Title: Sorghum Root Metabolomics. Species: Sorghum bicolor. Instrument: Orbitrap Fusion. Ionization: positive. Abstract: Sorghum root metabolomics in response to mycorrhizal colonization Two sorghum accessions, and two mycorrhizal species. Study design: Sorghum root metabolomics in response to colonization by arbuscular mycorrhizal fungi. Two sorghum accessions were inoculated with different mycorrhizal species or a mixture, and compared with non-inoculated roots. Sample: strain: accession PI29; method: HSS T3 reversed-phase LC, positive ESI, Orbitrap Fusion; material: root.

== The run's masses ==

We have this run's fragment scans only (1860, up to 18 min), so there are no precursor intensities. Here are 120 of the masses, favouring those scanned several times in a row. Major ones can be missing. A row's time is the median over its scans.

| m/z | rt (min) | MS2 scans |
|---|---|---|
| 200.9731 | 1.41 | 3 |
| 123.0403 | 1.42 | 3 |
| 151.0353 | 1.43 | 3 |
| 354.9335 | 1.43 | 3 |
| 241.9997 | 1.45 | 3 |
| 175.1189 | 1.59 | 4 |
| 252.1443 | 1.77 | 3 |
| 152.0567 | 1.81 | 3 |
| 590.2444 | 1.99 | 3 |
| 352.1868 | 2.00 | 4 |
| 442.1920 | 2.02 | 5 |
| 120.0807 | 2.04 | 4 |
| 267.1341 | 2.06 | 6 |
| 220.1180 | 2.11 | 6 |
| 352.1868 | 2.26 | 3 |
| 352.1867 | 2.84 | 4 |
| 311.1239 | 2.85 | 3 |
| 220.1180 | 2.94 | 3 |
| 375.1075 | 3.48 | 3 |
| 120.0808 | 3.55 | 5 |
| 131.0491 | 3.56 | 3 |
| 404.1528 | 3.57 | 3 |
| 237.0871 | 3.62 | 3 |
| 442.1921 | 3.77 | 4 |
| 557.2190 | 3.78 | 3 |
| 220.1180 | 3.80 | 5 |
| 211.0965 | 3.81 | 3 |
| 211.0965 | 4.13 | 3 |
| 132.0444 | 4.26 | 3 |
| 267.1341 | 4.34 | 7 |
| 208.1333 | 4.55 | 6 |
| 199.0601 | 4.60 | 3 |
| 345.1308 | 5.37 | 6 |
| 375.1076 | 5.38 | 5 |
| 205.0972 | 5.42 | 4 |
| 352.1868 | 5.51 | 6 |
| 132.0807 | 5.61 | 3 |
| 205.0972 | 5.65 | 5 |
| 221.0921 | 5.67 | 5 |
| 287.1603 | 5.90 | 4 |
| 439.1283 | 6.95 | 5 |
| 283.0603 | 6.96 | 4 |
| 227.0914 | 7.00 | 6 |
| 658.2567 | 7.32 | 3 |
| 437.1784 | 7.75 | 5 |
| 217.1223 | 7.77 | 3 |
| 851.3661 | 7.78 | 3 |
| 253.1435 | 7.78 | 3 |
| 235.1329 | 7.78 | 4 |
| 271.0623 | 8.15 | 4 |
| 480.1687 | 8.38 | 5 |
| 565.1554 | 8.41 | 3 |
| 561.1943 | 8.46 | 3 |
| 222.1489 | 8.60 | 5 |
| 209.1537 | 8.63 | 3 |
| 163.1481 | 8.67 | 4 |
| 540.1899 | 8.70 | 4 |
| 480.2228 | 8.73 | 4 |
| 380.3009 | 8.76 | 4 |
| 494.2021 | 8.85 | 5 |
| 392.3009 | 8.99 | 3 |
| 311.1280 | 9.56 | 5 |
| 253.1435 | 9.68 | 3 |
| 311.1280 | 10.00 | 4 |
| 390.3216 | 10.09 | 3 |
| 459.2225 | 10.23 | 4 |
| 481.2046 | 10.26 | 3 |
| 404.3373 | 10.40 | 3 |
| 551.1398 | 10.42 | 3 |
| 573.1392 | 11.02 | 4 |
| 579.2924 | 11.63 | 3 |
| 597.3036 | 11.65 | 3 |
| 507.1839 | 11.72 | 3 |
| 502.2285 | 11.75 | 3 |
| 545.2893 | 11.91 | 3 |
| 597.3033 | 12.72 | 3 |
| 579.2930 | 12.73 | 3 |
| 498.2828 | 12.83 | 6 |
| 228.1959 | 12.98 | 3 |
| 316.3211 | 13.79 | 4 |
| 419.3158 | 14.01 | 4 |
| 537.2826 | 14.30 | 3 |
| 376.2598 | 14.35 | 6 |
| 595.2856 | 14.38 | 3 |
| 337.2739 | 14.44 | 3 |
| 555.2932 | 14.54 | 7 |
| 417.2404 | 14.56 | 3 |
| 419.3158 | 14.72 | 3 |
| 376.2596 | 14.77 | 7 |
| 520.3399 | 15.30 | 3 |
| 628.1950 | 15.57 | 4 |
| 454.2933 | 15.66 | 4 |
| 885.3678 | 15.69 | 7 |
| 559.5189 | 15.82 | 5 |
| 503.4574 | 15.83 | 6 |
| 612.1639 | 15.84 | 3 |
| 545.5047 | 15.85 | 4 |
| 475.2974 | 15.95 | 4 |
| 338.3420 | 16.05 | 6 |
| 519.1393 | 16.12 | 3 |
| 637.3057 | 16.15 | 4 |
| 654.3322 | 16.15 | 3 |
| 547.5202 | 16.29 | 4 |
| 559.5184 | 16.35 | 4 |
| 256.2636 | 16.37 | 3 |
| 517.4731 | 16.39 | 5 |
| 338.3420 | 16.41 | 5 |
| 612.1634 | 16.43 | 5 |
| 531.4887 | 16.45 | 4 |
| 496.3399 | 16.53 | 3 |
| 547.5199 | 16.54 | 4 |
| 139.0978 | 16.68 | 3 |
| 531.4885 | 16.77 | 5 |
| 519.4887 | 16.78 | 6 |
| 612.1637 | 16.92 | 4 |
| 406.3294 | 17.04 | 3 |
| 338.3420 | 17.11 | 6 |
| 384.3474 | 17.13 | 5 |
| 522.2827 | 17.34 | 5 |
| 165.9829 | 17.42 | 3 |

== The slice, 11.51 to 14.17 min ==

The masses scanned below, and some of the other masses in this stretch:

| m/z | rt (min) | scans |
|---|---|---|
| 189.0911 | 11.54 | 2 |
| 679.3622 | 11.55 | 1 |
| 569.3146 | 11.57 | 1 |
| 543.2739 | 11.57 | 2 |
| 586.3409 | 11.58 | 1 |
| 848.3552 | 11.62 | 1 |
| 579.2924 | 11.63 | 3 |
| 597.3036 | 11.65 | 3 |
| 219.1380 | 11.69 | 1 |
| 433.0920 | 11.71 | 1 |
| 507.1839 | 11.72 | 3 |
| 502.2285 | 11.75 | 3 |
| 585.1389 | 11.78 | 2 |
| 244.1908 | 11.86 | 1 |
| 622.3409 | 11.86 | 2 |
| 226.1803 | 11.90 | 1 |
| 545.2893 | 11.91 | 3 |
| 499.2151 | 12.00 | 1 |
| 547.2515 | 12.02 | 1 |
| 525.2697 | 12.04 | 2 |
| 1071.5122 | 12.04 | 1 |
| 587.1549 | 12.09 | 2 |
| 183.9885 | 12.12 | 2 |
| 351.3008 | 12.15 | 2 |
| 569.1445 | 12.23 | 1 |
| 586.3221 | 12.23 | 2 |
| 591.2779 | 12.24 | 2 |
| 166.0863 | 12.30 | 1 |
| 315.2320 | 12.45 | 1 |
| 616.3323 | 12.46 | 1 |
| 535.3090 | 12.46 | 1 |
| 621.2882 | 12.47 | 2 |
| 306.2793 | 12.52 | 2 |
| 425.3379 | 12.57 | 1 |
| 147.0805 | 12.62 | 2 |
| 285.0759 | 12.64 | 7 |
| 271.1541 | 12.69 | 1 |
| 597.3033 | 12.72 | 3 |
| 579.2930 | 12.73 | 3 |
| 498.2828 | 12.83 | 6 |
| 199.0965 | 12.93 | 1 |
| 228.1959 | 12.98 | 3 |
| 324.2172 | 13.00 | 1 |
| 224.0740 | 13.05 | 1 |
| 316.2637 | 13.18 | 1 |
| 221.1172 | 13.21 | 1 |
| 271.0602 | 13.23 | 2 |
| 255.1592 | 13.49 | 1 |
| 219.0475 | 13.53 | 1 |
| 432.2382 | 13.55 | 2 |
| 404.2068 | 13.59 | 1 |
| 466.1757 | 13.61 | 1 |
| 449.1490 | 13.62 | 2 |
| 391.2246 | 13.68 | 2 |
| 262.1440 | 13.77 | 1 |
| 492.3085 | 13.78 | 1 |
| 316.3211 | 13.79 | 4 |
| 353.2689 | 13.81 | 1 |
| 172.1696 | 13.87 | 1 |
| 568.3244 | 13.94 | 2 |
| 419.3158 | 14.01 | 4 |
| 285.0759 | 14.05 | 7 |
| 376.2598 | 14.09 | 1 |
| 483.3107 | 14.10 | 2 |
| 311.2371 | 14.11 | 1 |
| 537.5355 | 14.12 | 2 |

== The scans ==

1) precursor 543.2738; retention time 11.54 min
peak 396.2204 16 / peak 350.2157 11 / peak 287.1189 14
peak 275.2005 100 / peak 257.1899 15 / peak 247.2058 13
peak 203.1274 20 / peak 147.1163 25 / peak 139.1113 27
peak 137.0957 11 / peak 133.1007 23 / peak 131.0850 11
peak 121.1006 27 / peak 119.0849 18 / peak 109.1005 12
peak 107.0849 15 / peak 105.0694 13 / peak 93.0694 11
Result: Small ions: 147.1163 C11H15+, 139.1113 C9H15O+, 137.0957 C9H13O+, 133.1007 C10H13+, 131.0850 C10H11+, 121.1006 C9H13+, 119.0849 C9H11+, 109.1005 C8H13+, 107.0849 C8H11+, 105.0694 C8H9+, 93.0694 C7H9+.

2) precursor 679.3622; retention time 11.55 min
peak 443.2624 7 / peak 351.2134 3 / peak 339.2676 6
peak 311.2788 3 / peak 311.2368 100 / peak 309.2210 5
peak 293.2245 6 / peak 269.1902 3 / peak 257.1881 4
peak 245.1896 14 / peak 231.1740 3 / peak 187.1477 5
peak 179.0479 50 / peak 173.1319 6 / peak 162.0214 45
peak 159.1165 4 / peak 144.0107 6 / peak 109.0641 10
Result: Small ions: 173.1319 C13H17+, 109.0641 C7H9O+.

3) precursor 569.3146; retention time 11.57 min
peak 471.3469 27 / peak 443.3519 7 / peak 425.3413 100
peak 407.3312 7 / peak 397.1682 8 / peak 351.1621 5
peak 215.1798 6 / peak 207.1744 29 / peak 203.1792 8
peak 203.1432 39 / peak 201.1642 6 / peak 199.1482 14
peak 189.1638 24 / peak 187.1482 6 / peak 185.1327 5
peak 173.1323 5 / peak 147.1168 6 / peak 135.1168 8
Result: Ion C30H49O8S+, likely [M+H]+ of C30H48O8S; structure open.
Peaks: 443.3519: C29H47O3+ | 425.3413: C29H45O2+ | 351.1621: C19H27O4S+ | 207.1744: C14H23O+ | 203.1792: C15H23+ | 203.1432: C14H19O+ | 199.1482: C15H19+ | 189.1638: C14H21+ | 187.1482: C14H19+ | 185.1327: C14H17+ | 173.1323: C13H17+ | 147.1168: C11H15+ | 135.1168: C10H15+

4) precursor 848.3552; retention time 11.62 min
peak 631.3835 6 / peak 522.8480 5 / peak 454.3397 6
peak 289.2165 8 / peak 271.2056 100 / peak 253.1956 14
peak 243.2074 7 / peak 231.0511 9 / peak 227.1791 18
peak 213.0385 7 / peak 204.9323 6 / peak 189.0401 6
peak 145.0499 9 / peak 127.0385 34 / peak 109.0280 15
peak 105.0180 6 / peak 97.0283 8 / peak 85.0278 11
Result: Ion C38H58NO20+, likely [M+NH4]+ of C38H54O20; structure open.
Peaks: 271.2056: C19H27O+ | 227.1791: C17H23+ | 213.0385: C9H9O6+ | 145.0499: C6H9O4+ | 127.0385: C6H7O3+ | 109.0280: C6H5O2+ | 105.0180: C3H5O4+ | 97.0283: C5H5O2+ | 85.0278: C4H5O2+

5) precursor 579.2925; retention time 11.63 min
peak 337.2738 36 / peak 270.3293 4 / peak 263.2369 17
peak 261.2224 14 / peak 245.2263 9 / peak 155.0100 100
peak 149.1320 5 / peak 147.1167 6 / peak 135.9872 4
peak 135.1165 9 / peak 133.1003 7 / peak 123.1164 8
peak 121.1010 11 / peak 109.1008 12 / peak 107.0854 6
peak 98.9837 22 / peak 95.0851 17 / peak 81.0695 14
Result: Ion formula probably C27H48O11P+. Class: Glycerophospholipids.
Peaks: 263.2369: C18H31O+ | 245.2263: C18H29+ | 155.0100: C3H8O5P+ | 149.1320: C11H17+ | 147.1167: C11H15+ | 135.1165: C10H15+ | 133.1003: C10H13+ | 123.1164: C9H15+ | 121.1010: C9H13+ | 109.1008: C8H13+ | 107.0854: C8H11+ | 98.9837: H4O4P+ | 95.0851: C7H11+ | 81.0695: C6H9+

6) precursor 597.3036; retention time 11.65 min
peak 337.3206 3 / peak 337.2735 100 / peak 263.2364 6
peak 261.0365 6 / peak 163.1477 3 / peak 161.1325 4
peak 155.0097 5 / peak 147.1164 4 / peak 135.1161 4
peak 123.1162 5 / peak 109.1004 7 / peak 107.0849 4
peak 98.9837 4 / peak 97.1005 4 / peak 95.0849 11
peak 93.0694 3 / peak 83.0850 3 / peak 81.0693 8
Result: Tentatively the lipid LPI 18:2 (C27H49O12P, [M+H]+).
Peaks: 337.2735: C21H37O3+ | 263.2364: C18H31O+ | 261.0365: C6H14O9P+ | 161.1325: C12H17+ | 155.0097: C3H8O5P+ | 135.1161: C10H15+ | 123.1162: C9H15+ | 109.1004: C8H13+ | 98.9837: H4O4P+ | 95.0849: C7H11+ | 81.0693: C6H9+

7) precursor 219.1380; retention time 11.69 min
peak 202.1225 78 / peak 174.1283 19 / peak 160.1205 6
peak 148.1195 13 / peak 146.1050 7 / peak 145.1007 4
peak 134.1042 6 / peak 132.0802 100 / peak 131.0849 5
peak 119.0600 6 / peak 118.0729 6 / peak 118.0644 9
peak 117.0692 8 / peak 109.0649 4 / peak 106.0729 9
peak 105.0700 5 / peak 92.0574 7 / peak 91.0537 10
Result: Ion formula C14H19O2+; adduct and structure open. A better scan would help confirm this. Much of the strong signal is not assigned to this ion.

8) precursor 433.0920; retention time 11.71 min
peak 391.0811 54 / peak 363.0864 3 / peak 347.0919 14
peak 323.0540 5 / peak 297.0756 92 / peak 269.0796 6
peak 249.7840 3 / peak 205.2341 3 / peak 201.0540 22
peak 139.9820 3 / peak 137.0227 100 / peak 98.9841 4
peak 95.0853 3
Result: Ion C24H17O8+, likely [M+H]+ of C24H16O8; structure open.
Peaks: 391.0811: C22H15O7+ | 323.0540: C18H11O6+ | 297.0756: C17H13O5+ | 269.0796: C16H13O4+ | 201.0540: C12H9O3+ | 137.0227: C7H5O3+

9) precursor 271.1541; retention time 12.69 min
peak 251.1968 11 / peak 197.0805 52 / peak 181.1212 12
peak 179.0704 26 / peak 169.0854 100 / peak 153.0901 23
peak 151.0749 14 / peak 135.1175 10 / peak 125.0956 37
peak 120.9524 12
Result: Ion C14H23O5+, likely [M+H]+ of C14H22O5; structure open.
Peaks: 197.0805: C10H13O4+ | 181.1212: C11H17O2+ | 169.0854: C9H13O3+ | 153.0901: C9H13O2+ | 151.0749: C9H11O2+ | 125.0956: C8H13O+

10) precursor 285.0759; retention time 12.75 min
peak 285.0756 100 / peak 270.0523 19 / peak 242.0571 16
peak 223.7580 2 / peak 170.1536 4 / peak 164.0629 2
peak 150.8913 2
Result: Ion C16H13O5+, likely [M+H]+ of C16H12O5; structure open.
Candidates, with the chance of each: 0.18 Genkwanin, COc1cc(O)c2c(=O)cc(-c3ccc(O)cc3)oc2c1 as [M+H]+ | 0.07 2-(3-hydroxy-4-methoxyphenyl)chromenylium-5,7-diol, COc1ccc(-c2ccc3c(O)cc(O)cc3[o+]2)cc1O as [M]+ | 0.03 Acacetin, COc1ccc(-c2cc(=O)c3c(O)cc(O)cc3o2)cc1 as [M+H]+ | 0.72 something else
Peaks: 285.0756: C16H13O5+ (precursor) | 270.0523: C15H10O5+• | 242.0571: C14H10O4+•

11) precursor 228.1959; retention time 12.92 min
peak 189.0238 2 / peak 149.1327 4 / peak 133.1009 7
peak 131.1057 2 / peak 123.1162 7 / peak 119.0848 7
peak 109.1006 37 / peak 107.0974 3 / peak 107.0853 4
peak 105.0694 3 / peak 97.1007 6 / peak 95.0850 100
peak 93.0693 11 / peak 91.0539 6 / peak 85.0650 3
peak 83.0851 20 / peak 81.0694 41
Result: Ion formula C13H26NO2+; adduct and structure open.
Peaks: 133.1009: C10H13+ | 123.1162: C9H15+ | 119.0848: C9H11+ | 109.1006: C8H13+ | 107.0853: C8H11+ | 97.1007: C7H13+ | 95.0850: C7H11+ | 93.0693: C7H9+ | 91.0539: C7H7+ | 83.0851: C6H11+ | 81.0694: C6H9+

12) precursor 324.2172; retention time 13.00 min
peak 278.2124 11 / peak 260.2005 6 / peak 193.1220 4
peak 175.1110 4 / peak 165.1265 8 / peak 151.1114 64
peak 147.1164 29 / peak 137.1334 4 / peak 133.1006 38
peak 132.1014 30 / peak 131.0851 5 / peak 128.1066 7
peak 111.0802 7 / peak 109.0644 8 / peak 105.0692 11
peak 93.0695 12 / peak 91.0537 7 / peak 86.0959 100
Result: [M+H]+, C18H29NO4, CCC=CCC1C(=O)CCC1CC(=O)NC(C(=O)O)C(C)CC, JA-L-Ile [level 2] Stereochemistry is not determined.
Peaks: 260.2005: C17H26NO+ | 193.1220: C12H17O2+ | 175.1110: C12H15O+ | 165.1265: C11H17O+ | 151.1114: C10H15O+ | 147.1164: C11H15+ | 133.1006: C10H13+ | 132.1014: C6H14NO2+ | 131.0851: C10H11+ | 128.1066: C7H14NO+ | 111.0802: C7H11O+ | 109.0644: C7H9O+ | 105.0692: C8H9+ | 93.0695: C7H9+ | 91.0537: C7H7+ | 86.0959: C5H12N+

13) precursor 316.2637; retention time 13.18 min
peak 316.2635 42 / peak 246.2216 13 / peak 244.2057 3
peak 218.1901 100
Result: Ion formula C21H34NO+; adduct and structure open.
Peaks: 316.2635: C21H34NO+ (precursor) | 246.2216: C17H28N+ | 218.1901: C15H24N+

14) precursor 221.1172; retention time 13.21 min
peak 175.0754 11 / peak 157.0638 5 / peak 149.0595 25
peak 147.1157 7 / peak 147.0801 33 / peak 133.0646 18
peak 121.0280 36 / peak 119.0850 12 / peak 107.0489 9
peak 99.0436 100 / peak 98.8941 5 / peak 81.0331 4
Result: Ion C13H17O3+, likely [M+H]+ of C13H16O3; structure open.
Candidates for C13H16O3 [M+H]+, with the chance of each: 0.45 1-(4-ethoxyphenyl)pentane-1,4-dione, CCOc1ccc(C(=O)CCC(C)=O)cc1 | 0.15 5-(4-ethoxyphenyl)-5-methyloxolan-2-one, CCOc1ccc(C2(C)CCC(=O)O2)cc1 | 0.40 something else
Peaks: 175.0754: C11H11O2+ | 157.0638: C11H9O+ | 149.0595: C9H9O2+ | 147.1157: C11H15+ | 147.0801: C10H11O+ | 133.0646: C9H9O+ | 121.0280: C7H5O2+ | 119.0850: C9H11+ | 107.0489: C7H7O+ | 99.0436: C5H7O2+ | 81.0331: C5H5O+

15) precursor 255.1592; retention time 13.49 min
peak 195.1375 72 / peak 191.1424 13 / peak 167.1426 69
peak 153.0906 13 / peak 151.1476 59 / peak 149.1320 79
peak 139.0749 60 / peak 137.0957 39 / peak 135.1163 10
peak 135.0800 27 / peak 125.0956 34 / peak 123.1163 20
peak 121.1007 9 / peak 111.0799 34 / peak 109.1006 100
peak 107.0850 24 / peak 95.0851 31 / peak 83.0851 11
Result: Ion formula C14H23O4+; adduct and structure open.
Peaks: 195.1375: C12H19O2+ | 191.1424: C13H19O+ | 167.1426: C11H19O+ | 153.0906: C9H13O2+ | 151.1476: C11H19+ | 149.1320: C11H17+ | 139.0749: C8H11O2+ | 137.0957: C9H13O+ | 135.1163: C10H15+ | 135.0800: C9H11O+ | 125.0956: C8H13O+ | 123.1163: C9H15+ | 121.1007: C9H13+ | 111.0799: C7H11O+ | 109.1006: C8H13+ | 107.0850: C8H11+ | 95.0851: C7H11+ | 83.0851: C6H11+

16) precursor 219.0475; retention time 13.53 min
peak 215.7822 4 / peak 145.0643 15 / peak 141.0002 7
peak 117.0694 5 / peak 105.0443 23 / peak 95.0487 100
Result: C12H10O2S, seen as [M+H]+; assigned to Diphenylsulfone, O=S(=O)(c1ccccc1)c1ccccc1. Class: Benzene and substituted derivatives.
Candidates for C12H10O2S [M+H]+, with the chance of each: 0.96 Diphenylsulfone, O=S(=O)(c1ccccc1)c1ccccc1 | 0.04 something else
Peaks: 145.0643: C10H9O+ | 141.0002: C6H5O2S+ from *S(=O)(=O)c1ccccc1 | 117.0694: C9H9+ | 95.0487: C6H7O+

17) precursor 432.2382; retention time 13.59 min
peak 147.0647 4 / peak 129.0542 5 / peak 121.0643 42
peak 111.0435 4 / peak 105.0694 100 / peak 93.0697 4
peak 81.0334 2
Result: Ion C24H34NO6+, likely [M+NH4]+ of C24H30O6; structure open.
Peaks: 147.0647: C6H11O4+ | 129.0542: C6H9O3+ | 121.0643: C8H9O+ | 105.0694: C8H9+

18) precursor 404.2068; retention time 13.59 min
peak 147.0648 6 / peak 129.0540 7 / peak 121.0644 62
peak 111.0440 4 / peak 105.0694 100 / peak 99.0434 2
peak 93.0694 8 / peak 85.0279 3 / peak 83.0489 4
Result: Ion formula C22H30NO6+; adduct and structure open.
Peaks: 147.0648: C6H11O4+ | 129.0540: C6H9O3+ | 121.0644: C8H9O+ | 105.0694: C8H9+ | 93.0694: C7H9+

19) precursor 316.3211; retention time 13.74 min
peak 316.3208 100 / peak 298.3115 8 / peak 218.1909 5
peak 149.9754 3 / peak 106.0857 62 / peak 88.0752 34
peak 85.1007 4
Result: Ion formula C19H42NO2+; adduct and structure open.
Peaks: 316.3208: C19H42NO2+ (precursor) | 85.1007: C6H13+

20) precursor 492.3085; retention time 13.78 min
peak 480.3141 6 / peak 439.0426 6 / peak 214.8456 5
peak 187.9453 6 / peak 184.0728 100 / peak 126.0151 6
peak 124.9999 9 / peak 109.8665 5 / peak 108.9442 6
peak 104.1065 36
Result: Fragments are those of a lysophosphatidylcholine. Mass fits LPC 16:2, C24H46NO7P, as [M+H]+.
Peaks: 184.0728: C5H15NO4P+ | 124.9999: C2H6O4P+ | 104.1065: C5H14NO+

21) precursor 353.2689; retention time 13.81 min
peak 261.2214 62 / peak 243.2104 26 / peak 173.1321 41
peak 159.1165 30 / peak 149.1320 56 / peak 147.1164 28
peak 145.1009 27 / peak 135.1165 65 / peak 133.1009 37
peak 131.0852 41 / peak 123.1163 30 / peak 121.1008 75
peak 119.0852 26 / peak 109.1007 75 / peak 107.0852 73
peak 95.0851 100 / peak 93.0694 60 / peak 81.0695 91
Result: Lipid MG 18:3 (C21H36O4, [M+H]+); chains and positions are not fixed.
Peaks: 261.2214: C18H29O+ | 243.2104: C18H27+ | 173.1321: C13H17+ | 159.1165: C12H15+ | 149.1320: C11H17+ | 147.1164: C11H15+ | 145.1009: C11H13+ | 135.1165: C10H15+ | 133.1009: C10H13+ | 131.0852: C10H11+ | 123.1163: C9H15+ | 121.1008: C9H13+ | 119.0852: C9H11+ | 109.1007: C8H13+ | 107.0852: C8H11+ | 95.0851: C7H11+ | 93.0694: C7H9+ | 81.0695: C6H9+

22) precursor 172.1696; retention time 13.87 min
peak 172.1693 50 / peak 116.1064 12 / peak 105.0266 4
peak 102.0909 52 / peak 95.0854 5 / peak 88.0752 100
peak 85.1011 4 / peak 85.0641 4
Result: Ion C10H22NO+, likely [M+H]+ of C10H21NO; structure open.
Candidates for C10H21NO [M+H]+, with the chance of each: 0.20 Decanamide, CCCCCCCCCC(N)=O | 0.80 something else
Peaks: 172.1693: C10H22NO+ (precursor) | 116.1064: C6H14NO+ | 102.0909: C5H12NO+ | 95.0854: C7H11+ | 88.0752: C4H10NO+ | 85.1011: C6H13+ | 85.0641: C5H9O+

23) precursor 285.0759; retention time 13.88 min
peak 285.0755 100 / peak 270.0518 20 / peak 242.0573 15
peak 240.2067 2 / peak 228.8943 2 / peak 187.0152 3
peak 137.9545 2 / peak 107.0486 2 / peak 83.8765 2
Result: Ion formula C16H13O5+; adduct and structure open. May be an in-source fragment.
Peaks: 285.0755: C16H13O5+ (precursor) | 270.0518: C15H10O5+• | 242.0573: C14H10O4+• | 107.0486: C7H7O+

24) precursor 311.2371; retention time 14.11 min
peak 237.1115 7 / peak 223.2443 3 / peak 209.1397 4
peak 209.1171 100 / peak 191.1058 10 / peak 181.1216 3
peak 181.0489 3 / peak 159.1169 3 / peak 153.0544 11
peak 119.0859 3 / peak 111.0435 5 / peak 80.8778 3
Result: Small ions: 111.0435 C6H7O2+.

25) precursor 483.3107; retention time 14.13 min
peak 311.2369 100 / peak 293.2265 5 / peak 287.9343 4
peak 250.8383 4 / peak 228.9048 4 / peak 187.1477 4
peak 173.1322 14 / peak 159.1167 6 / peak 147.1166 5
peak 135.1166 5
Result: Ion formula C30H43O5+; adduct and structure open.
Peaks: 311.2369: C22H31O+ | 187.1477: C14H19+ | 173.1322: C13H17+ | 159.1167: C12H15+ | 147.1166: C11H15+ | 135.1166: C10H15+

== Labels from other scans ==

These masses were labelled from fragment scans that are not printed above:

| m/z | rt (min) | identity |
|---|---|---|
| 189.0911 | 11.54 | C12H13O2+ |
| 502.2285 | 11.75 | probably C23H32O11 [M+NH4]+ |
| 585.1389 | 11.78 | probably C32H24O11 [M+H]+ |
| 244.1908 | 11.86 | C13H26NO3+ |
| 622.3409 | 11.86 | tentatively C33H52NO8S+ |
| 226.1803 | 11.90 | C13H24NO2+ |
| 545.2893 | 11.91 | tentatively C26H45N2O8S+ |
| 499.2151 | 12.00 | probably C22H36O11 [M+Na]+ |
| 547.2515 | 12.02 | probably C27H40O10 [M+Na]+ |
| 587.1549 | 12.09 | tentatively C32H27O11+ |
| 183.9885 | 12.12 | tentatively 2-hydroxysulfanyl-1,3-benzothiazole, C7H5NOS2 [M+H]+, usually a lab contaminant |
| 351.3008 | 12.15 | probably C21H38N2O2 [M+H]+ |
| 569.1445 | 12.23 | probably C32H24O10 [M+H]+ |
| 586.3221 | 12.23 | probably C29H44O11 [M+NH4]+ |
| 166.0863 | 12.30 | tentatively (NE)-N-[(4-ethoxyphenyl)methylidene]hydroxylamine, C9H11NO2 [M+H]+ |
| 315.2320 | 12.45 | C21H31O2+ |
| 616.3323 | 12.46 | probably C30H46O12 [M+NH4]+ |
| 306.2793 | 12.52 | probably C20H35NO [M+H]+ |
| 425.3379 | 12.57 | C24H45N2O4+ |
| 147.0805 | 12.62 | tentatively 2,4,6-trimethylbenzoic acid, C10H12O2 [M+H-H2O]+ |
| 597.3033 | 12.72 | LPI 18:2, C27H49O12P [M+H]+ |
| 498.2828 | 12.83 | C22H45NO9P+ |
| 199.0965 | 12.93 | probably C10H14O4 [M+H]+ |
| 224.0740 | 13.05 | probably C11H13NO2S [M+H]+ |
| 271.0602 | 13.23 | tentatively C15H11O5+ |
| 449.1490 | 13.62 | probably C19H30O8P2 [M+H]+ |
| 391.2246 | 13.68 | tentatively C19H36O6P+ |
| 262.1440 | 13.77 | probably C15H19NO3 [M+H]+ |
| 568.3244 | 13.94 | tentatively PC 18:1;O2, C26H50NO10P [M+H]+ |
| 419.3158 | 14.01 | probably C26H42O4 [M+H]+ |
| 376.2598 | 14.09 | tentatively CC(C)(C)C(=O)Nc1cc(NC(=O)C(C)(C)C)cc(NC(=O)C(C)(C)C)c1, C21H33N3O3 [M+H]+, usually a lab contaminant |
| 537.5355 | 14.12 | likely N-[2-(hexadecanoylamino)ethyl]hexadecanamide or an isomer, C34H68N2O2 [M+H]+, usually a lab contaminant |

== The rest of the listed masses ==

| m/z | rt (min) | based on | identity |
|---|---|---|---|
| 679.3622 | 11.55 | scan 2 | not assigned |
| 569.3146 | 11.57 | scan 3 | probably C30H48O8S [M+H]+ |
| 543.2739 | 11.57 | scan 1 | not assigned |
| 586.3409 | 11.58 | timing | probably [M+NH4]+ of the molecule that gives 569.3146 (C30H48O8S) |
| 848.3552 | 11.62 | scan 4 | probably C38H54O20 [M+NH4]+ |
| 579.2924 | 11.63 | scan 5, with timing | probably [M+H-H2O]+ of the molecule that gives 597.3036 (tentatively LPI 18:2) |
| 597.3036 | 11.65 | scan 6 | tentatively LPI 18:2, C27H49O12P [M+H]+ |
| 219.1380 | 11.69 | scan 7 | probably C14H19O2+ (the spectrum may be mixed) |
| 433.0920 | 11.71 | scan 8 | probably C24H16O8 [M+H]+ |
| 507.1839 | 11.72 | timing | probably [M+Na]+ of the molecule that gives 502.2285 (C23H32O11) |
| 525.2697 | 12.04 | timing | probably [M+H]+ of the molecule that gives 547.2515 (C27H40O10) |
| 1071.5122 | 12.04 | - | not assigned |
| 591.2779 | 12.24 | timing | probably [M+Na]+ of the molecule that gives 586.3221 (C29H44O11) |
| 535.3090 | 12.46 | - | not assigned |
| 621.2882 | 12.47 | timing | probably [M+Na]+ of the molecule that gives 616.3323 (C30H46O12) |
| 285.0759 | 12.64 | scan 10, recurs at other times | probably C16H12O5 [M+H]+ (perhaps background, or a peak's tail) |
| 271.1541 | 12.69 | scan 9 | probably C14H22O5 [M+H]+ |
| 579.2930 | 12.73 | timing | probably [M+H-H2O]+ of the molecule that gives 597.3033 (LPI 18:2) |
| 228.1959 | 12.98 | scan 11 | C13H26NO2+ |
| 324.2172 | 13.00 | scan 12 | putatively JA-L-Ile or an isomer, C18H29NO4 [M+H]+ |
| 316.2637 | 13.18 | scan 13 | C21H34NO+ |
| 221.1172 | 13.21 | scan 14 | probably C13H16O3 [M+H]+ |
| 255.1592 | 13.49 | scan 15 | C14H23O4+ |
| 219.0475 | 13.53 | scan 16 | Diphenylsulfone, C12H10O2S [M+H]+, usually a lab contaminant |
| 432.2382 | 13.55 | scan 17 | probably C24H30O6 [M+NH4]+ |
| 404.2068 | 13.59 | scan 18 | C22H30NO6+ |
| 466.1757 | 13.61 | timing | probably [M+NH4]+ of the molecule that gives 449.1490 (C19H30O8P2) |
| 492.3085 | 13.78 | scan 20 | LPC 16:2, C24H46NO7P [M+H]+ |
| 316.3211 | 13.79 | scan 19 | C19H42NO2+ |
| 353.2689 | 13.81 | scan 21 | MG 18:3, C21H36O4 [M+H]+ |
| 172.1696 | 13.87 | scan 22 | probably C10H21NO [M+H]+ |
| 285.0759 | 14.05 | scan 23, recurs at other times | C16H13O5+ (perhaps background, or a peak's tail) |
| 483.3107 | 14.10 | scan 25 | C30H43O5+ |
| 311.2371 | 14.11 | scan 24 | not assigned |

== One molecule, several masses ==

- At 11.57 min, 2 masses probably come from one molecule, C30H48O8S: 569.3146 [M+H]+ and 586.3409 [M+NH4]+.
- At 11.65 min, 2 masses probably come from one molecule, tentatively LPI 18:2 (C27H49O12P): 597.3036 [M+H]+ and 579.2924 [M+H-H2O]+.
- At 11.75 min, 2 masses probably come from one molecule, C23H32O11: 502.2285 [M+NH4]+ and 507.1839 [M+Na]+.
- At 12.02 min, 2 masses probably come from one molecule, C27H40O10: 547.2515 [M+Na]+ and 525.2697 [M+H]+.
- At 12.23 min, 2 masses probably come from one molecule, C29H44O11: 586.3221 [M+NH4]+ and 591.2779 [M+Na]+.
- At 12.46 min, 2 masses probably come from one molecule, C30H46O12: 616.3323 [M+NH4]+ and 621.2882 [M+Na]+.
- At 12.72 min, 2 masses probably come from one molecule, LPI 18:2 (C27H49O12P): 597.3033 [M+H]+ and 579.2930 [M+H-H2O]+.
- At 13.62 min, 2 masses probably come from one molecule, C19H30O8P2: 449.1490 [M+H]+ and 466.1757 [M+NH4]+.